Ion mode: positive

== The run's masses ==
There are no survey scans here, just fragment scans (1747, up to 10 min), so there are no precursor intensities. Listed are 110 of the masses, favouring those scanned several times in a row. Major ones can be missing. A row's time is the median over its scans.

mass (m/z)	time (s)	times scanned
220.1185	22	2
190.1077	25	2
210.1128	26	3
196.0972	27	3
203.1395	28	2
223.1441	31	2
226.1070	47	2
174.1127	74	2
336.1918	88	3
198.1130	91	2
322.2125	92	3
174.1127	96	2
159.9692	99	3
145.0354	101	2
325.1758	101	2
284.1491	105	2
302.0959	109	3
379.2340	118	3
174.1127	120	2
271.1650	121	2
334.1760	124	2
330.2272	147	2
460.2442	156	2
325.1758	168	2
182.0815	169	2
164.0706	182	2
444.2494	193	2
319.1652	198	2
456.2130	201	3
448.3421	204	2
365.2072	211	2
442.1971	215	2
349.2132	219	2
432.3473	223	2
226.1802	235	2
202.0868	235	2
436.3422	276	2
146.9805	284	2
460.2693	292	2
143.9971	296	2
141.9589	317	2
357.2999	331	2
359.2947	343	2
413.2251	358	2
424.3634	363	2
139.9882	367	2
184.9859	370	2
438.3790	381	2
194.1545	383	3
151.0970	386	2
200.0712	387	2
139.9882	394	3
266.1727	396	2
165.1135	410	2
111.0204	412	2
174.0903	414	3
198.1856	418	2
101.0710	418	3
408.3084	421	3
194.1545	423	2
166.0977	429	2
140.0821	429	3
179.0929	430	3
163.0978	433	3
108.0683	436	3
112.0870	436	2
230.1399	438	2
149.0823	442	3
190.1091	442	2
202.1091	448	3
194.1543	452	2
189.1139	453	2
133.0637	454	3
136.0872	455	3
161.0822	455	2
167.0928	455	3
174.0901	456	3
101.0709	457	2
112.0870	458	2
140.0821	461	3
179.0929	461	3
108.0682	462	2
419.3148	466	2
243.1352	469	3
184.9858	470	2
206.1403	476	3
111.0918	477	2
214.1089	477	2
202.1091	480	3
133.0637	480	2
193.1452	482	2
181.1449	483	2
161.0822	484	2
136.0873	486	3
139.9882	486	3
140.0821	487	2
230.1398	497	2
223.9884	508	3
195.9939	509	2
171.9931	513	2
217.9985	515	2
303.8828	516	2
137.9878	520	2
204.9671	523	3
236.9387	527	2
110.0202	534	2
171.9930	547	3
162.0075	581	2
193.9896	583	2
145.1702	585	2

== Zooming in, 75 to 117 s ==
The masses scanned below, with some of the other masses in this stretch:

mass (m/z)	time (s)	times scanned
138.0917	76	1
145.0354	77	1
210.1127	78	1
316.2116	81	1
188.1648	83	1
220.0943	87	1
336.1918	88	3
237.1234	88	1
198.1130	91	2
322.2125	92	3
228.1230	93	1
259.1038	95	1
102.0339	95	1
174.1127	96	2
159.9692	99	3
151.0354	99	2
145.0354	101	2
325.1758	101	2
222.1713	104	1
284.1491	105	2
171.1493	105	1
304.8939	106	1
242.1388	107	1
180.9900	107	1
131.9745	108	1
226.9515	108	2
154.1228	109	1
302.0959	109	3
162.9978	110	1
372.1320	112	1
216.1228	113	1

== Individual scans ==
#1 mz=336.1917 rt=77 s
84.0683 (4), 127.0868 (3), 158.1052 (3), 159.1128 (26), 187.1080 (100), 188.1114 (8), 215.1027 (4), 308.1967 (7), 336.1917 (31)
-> Assigned ions: 308.1967 C16H26N3O3+, 215.1027 C9H15N2O4+, 187.1080 C8H15N2O3+, 159.1128 C7H15N2O2+. C17H26N3O4+; most likely C17H25N3O4 as [M+H]+. No structure assigned. (p = 0.96)

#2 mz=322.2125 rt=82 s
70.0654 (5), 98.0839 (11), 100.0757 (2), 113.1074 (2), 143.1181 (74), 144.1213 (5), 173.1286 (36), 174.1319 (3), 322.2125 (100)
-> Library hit: O-Desarylranolazine; C17H27N3O3; [M+H]+; C(C(O)CO)N1CCN(CC(=O)Nc2c(C)cccc2C)CC1.

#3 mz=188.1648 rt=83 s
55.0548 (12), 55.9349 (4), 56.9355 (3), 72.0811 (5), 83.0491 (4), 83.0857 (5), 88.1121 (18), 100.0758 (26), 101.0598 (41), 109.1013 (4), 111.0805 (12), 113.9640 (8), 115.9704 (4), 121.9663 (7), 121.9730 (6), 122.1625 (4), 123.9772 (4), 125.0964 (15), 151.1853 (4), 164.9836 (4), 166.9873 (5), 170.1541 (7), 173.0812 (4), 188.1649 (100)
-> C10H22NO2+; most likely C10H21NO2 as [M+H]+. No structure assigned. (p = 0.93)

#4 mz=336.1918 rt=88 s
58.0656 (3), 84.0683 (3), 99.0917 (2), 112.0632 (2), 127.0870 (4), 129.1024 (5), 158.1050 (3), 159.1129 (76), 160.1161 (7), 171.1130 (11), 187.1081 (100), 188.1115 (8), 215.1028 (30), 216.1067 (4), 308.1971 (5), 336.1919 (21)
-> Fragment formulas: 187.1081 C8H15N2O3+, 159.1129 C7H15N2O2+. C17H26N3O4+; most likely C17H25N3O4 as [M+H]+. No structure assigned. (p = 0.96)

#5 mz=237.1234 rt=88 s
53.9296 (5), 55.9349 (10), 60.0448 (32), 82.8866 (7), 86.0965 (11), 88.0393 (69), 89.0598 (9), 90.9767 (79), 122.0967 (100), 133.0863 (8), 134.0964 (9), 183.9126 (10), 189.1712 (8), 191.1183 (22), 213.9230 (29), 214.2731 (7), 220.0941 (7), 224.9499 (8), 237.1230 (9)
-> C12H17N2O3+; most likely C12H16N2O3 as [M+H]+. No structure assigned. (p = 0.95)

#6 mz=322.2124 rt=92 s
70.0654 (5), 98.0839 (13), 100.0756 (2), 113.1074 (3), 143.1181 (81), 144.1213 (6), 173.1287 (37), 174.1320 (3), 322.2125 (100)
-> Assigned product ions: 173.1287 C8H17N2O2+, 143.1181 C7H15N2O+, 113.1074 C6H13N2+, 70.0654 C4H8N+. Level 2: O-Desarylranolazine | C17H27N3O3 | [M+H]+ | Cc1cccc(C)c1NC(=O)CN1CCN(CC(O)CO)CC1

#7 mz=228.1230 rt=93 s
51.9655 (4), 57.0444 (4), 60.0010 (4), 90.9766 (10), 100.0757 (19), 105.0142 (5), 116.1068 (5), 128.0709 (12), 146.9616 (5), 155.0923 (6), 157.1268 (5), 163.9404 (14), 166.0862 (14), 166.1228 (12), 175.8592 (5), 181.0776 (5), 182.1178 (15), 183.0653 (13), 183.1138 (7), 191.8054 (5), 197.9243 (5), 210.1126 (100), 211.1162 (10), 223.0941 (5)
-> Losses from the precursor: H2O to 210.1126, C2H7N to 183.0653, CH2O2 to 182.1178. C11H18NO4+; most likely C11H17NO4 as [M+H]+. No structure assigned. (p = 0.71)

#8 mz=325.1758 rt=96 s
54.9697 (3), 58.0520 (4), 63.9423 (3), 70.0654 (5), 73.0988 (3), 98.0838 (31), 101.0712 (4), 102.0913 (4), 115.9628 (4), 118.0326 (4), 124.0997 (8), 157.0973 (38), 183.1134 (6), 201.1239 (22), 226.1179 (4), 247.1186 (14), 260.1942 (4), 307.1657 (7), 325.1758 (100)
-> Assigned ions: 307.1657 C16H23N2O4+, 201.1239 C9H17N2O3+, 183.1134 C9H15N2O2+, 157.0973 C7H13N2O2+. C16H25N2O5+; most likely C16H24N2O5 as [M+H]+. No structure assigned. (p = 0.79).
Possible structures for C16H24N2O5 [M+H]+ (probability):
- COc1ccccc1OCC(O)CN1CCN(CC(=O)O)CC1, p=0.45
- other, p=0.55

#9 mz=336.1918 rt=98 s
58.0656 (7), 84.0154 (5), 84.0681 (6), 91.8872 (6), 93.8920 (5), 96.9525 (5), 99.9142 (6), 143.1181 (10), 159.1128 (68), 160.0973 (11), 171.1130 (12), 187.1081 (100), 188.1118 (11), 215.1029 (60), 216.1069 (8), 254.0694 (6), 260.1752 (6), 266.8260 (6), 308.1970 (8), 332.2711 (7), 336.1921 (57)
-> C17H26N3O4+; most likely C17H25N3O4 as [M+H]+. No structure assigned. (p = 0.92)

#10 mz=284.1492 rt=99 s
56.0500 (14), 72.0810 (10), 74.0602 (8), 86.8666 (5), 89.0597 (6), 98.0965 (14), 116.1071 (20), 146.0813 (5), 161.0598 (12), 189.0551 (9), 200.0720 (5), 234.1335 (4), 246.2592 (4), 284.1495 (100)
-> C14H22NO5+; most likely C14H21NO5 as [M+H]+. No structure assigned. (p = 0.97).
Possible structures for C14H21NO5 [M+H]+ (probability):
- CC(C)NCC(O)COc1ccc(O)cc1CC(=O)O (in silico), p=0.06
- CC(C)NCC(O)COc1ccc(CC(=O)O)cc1O, p=0.04
- other, p=0.90

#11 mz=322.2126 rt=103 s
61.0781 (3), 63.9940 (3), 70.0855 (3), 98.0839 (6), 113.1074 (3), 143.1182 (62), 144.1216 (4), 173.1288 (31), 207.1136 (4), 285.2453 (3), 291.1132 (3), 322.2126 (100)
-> [M+H]+ of C17H27N3O3: O-Desarylranolazine, Cc1cccc(C)c1NC(=O)CN1CCN(CC(O)CO)CC1. (p = 0.96).
Possible structures for C17H27N3O3 [M+H]+ (probability):
- O-Desarylranolazine, Cc1cccc(C)c1NC(=O)CN1CCN(CC(O)CO)CC1, p=0.96
- other, p=0.04

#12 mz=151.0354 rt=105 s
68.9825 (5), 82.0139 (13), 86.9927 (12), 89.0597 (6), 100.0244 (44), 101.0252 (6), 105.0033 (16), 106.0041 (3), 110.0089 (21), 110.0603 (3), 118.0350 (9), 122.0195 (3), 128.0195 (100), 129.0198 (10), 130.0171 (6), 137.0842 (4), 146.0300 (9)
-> Probably not a sample metabolite as such: magnesium adduct ion, MgC5H7N2O2+. (p = 0.79)

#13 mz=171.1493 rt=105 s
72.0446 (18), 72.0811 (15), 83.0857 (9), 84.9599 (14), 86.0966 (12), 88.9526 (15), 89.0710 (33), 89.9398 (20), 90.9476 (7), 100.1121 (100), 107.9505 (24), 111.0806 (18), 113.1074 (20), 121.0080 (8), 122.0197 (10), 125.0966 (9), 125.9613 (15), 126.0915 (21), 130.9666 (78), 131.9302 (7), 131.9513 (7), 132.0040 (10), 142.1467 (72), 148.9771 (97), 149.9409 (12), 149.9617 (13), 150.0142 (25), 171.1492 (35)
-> Losses from the precursor: C2H7N to 126.0915. Assigned product ions: 126.0915 C7H12NO+, 100.1121 C6H14N+, 89.0710 C3H9N2O+. C9H19N2O+; most likely C9H18N2O as [M+H]+. No structure assigned.

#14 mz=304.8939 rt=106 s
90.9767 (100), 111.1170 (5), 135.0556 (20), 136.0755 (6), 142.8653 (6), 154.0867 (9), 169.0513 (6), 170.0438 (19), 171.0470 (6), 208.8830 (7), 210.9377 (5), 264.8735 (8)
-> Likely inorganic or metal-containing ion. This scan alone may not settle the call. (p = 0.78)

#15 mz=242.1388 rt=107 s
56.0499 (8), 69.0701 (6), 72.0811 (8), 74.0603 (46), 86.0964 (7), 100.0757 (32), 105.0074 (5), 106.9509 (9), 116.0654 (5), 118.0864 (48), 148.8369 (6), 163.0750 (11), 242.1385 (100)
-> Assigned product ions: 118.0864 C5H12NO2+, 100.0757 C5H10NO+, 74.0603 C3H8NO+. Likely 1-(2-hydroxyethylamino)-3-(2-methoxyphenoxy)propan-2-ol, COc1ccccc1OCC(O)CNCCO (C12H19NO4, [M+H]+). (p = 0.80). Class: Phenol ethers.
Possible structures for C12H19NO4 [M+H]+ (probability):
- 1-(2-hydroxyethylamino)-3-(2-methoxyphenoxy)propan-2-ol, COc1ccccc1OCC(O)CNCCO, p=0.80
- other, p=0.20

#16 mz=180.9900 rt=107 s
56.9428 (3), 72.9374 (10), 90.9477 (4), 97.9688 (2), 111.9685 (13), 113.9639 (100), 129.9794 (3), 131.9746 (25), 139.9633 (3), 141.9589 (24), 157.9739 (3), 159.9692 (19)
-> Likely inorganic or metal-containing ion. (p = 0.80)

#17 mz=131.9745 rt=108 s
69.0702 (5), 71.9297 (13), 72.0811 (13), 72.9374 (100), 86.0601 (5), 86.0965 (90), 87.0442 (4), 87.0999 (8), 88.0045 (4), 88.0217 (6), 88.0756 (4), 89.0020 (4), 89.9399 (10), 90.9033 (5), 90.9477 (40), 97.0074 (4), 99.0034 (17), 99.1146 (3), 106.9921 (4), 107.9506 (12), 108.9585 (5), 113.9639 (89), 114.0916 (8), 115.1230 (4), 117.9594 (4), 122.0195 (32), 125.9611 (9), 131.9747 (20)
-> Probably not a sample metabolite as such: iron adduct ion, FeC2H6NO2+. (p = 0.97)

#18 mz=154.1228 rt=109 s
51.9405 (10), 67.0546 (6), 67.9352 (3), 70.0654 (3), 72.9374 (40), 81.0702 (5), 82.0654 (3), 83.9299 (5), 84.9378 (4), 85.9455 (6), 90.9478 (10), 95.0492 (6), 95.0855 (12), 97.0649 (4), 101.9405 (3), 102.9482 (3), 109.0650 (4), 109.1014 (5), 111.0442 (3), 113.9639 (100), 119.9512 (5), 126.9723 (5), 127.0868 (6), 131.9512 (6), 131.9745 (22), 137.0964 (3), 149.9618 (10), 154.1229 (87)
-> Likely inorganic or metal-containing ion. (p = 0.80)

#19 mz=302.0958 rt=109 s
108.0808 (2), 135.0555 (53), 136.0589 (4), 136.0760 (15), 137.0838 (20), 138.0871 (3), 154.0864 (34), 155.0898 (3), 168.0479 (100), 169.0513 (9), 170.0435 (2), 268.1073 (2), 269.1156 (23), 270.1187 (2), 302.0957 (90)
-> [M+H]+ of C15H15N3O2S; best candidate, uncertain: Cc1c[nH]c(CSc2nc3ccc(O)cc3[nH]2)c(C)c1=O. (p = 0.58).
Possible structures for C15H15N3O2S [M+H]+ (probability):
- Cc1c[nH]c(CSc2nc3ccc(O)cc3[nH]2)c(C)c1=O, p=0.58
- COc1ccnc(CSc2nc3c(O)cccc3[nH]2)c1C (in silico), p=0.04
- other, p=0.38

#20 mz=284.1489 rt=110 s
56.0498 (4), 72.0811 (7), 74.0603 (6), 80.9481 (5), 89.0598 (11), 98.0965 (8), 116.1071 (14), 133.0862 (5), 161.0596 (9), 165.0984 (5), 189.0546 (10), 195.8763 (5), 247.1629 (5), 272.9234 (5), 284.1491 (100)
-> C14H22NO5+; most likely C14H21NO5 as [M+H]+. No structure assigned. (p = 0.95).
Possible structures for C14H21NO5 [M+H]+ (probability):
- CC(C)NCC(O)COc1ccc(O)cc1CC(=O)O (in silico), p=0.06
- CC(C)NCC(O)COc1ccc(CC(=O)O)cc1O, p=0.04
- other, p=0.90

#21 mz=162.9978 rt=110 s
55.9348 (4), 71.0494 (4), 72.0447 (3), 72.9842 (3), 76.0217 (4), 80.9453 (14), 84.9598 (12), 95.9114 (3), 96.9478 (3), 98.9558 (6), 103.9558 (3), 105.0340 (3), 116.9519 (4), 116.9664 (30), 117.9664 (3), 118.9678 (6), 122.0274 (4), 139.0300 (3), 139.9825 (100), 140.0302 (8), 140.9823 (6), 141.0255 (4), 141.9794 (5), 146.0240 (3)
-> Likely inorganic or metal-containing ion. (p = 0.80)

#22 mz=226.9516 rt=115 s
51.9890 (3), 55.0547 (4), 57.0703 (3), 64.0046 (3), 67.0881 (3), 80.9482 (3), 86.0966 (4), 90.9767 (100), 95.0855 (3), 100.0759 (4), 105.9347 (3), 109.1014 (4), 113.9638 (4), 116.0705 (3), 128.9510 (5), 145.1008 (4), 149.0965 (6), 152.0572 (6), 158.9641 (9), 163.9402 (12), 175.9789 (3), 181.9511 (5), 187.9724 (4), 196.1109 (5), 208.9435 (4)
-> Likely salt cluster ion. (p = 0.97)

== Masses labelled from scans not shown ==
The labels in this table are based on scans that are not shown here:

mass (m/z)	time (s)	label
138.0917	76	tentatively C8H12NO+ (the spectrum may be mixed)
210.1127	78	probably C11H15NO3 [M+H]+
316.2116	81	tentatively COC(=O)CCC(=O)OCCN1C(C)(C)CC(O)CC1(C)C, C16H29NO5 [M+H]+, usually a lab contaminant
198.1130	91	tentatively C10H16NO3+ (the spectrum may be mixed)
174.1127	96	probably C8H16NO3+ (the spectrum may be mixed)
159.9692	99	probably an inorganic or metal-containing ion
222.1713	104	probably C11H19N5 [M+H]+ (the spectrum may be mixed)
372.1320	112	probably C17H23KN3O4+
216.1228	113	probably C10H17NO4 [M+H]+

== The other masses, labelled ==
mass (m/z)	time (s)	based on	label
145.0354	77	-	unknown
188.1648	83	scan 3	probably C10H21NO2 [M+H]+
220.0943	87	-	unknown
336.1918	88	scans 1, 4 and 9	probably C17H25N3O4 [M+H]+
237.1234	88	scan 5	probably C12H16N2O3 [M+H]+
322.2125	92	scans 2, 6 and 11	putatively O-Desarylranolazine, C17H27N3O3 [M+H]+
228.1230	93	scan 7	probably C11H17NO4 [M+H]+
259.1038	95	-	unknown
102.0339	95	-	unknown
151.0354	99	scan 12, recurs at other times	probably a magnesium adduct ion (perhaps background, or a peak's tail)
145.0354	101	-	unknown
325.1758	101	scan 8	probably C16H24N2O5 [M+H]+
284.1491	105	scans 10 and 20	probably C14H21NO5 [M+H]+
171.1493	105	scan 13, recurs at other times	probably C9H18N2O [M+H]+ (perhaps background, or a peak's tail)
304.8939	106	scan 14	probably an inorganic or metal-containing ion
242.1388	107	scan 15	likely 1-(2-hydroxyethylamino)-3-(2-methoxyphenoxy)propan-2-ol, C12H19NO4 [M+H]+
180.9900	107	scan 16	probably an inorganic or metal-containing ion
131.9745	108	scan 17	probably an iron adduct ion
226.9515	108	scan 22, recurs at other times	probably a salt cluster ion (perhaps background, or a peak's tail)
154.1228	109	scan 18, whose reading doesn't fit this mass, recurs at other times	unknown (perhaps background, or a peak's tail)
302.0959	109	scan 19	tentatively Cc1c[nH]c(CSc2nc3ccc(O)cc3[nH]2)c(C)c1=O, C15H15N3O2S [M+H]+
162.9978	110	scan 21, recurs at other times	probably an inorganic or metal-containing ion (perhaps background, or a peak's tail)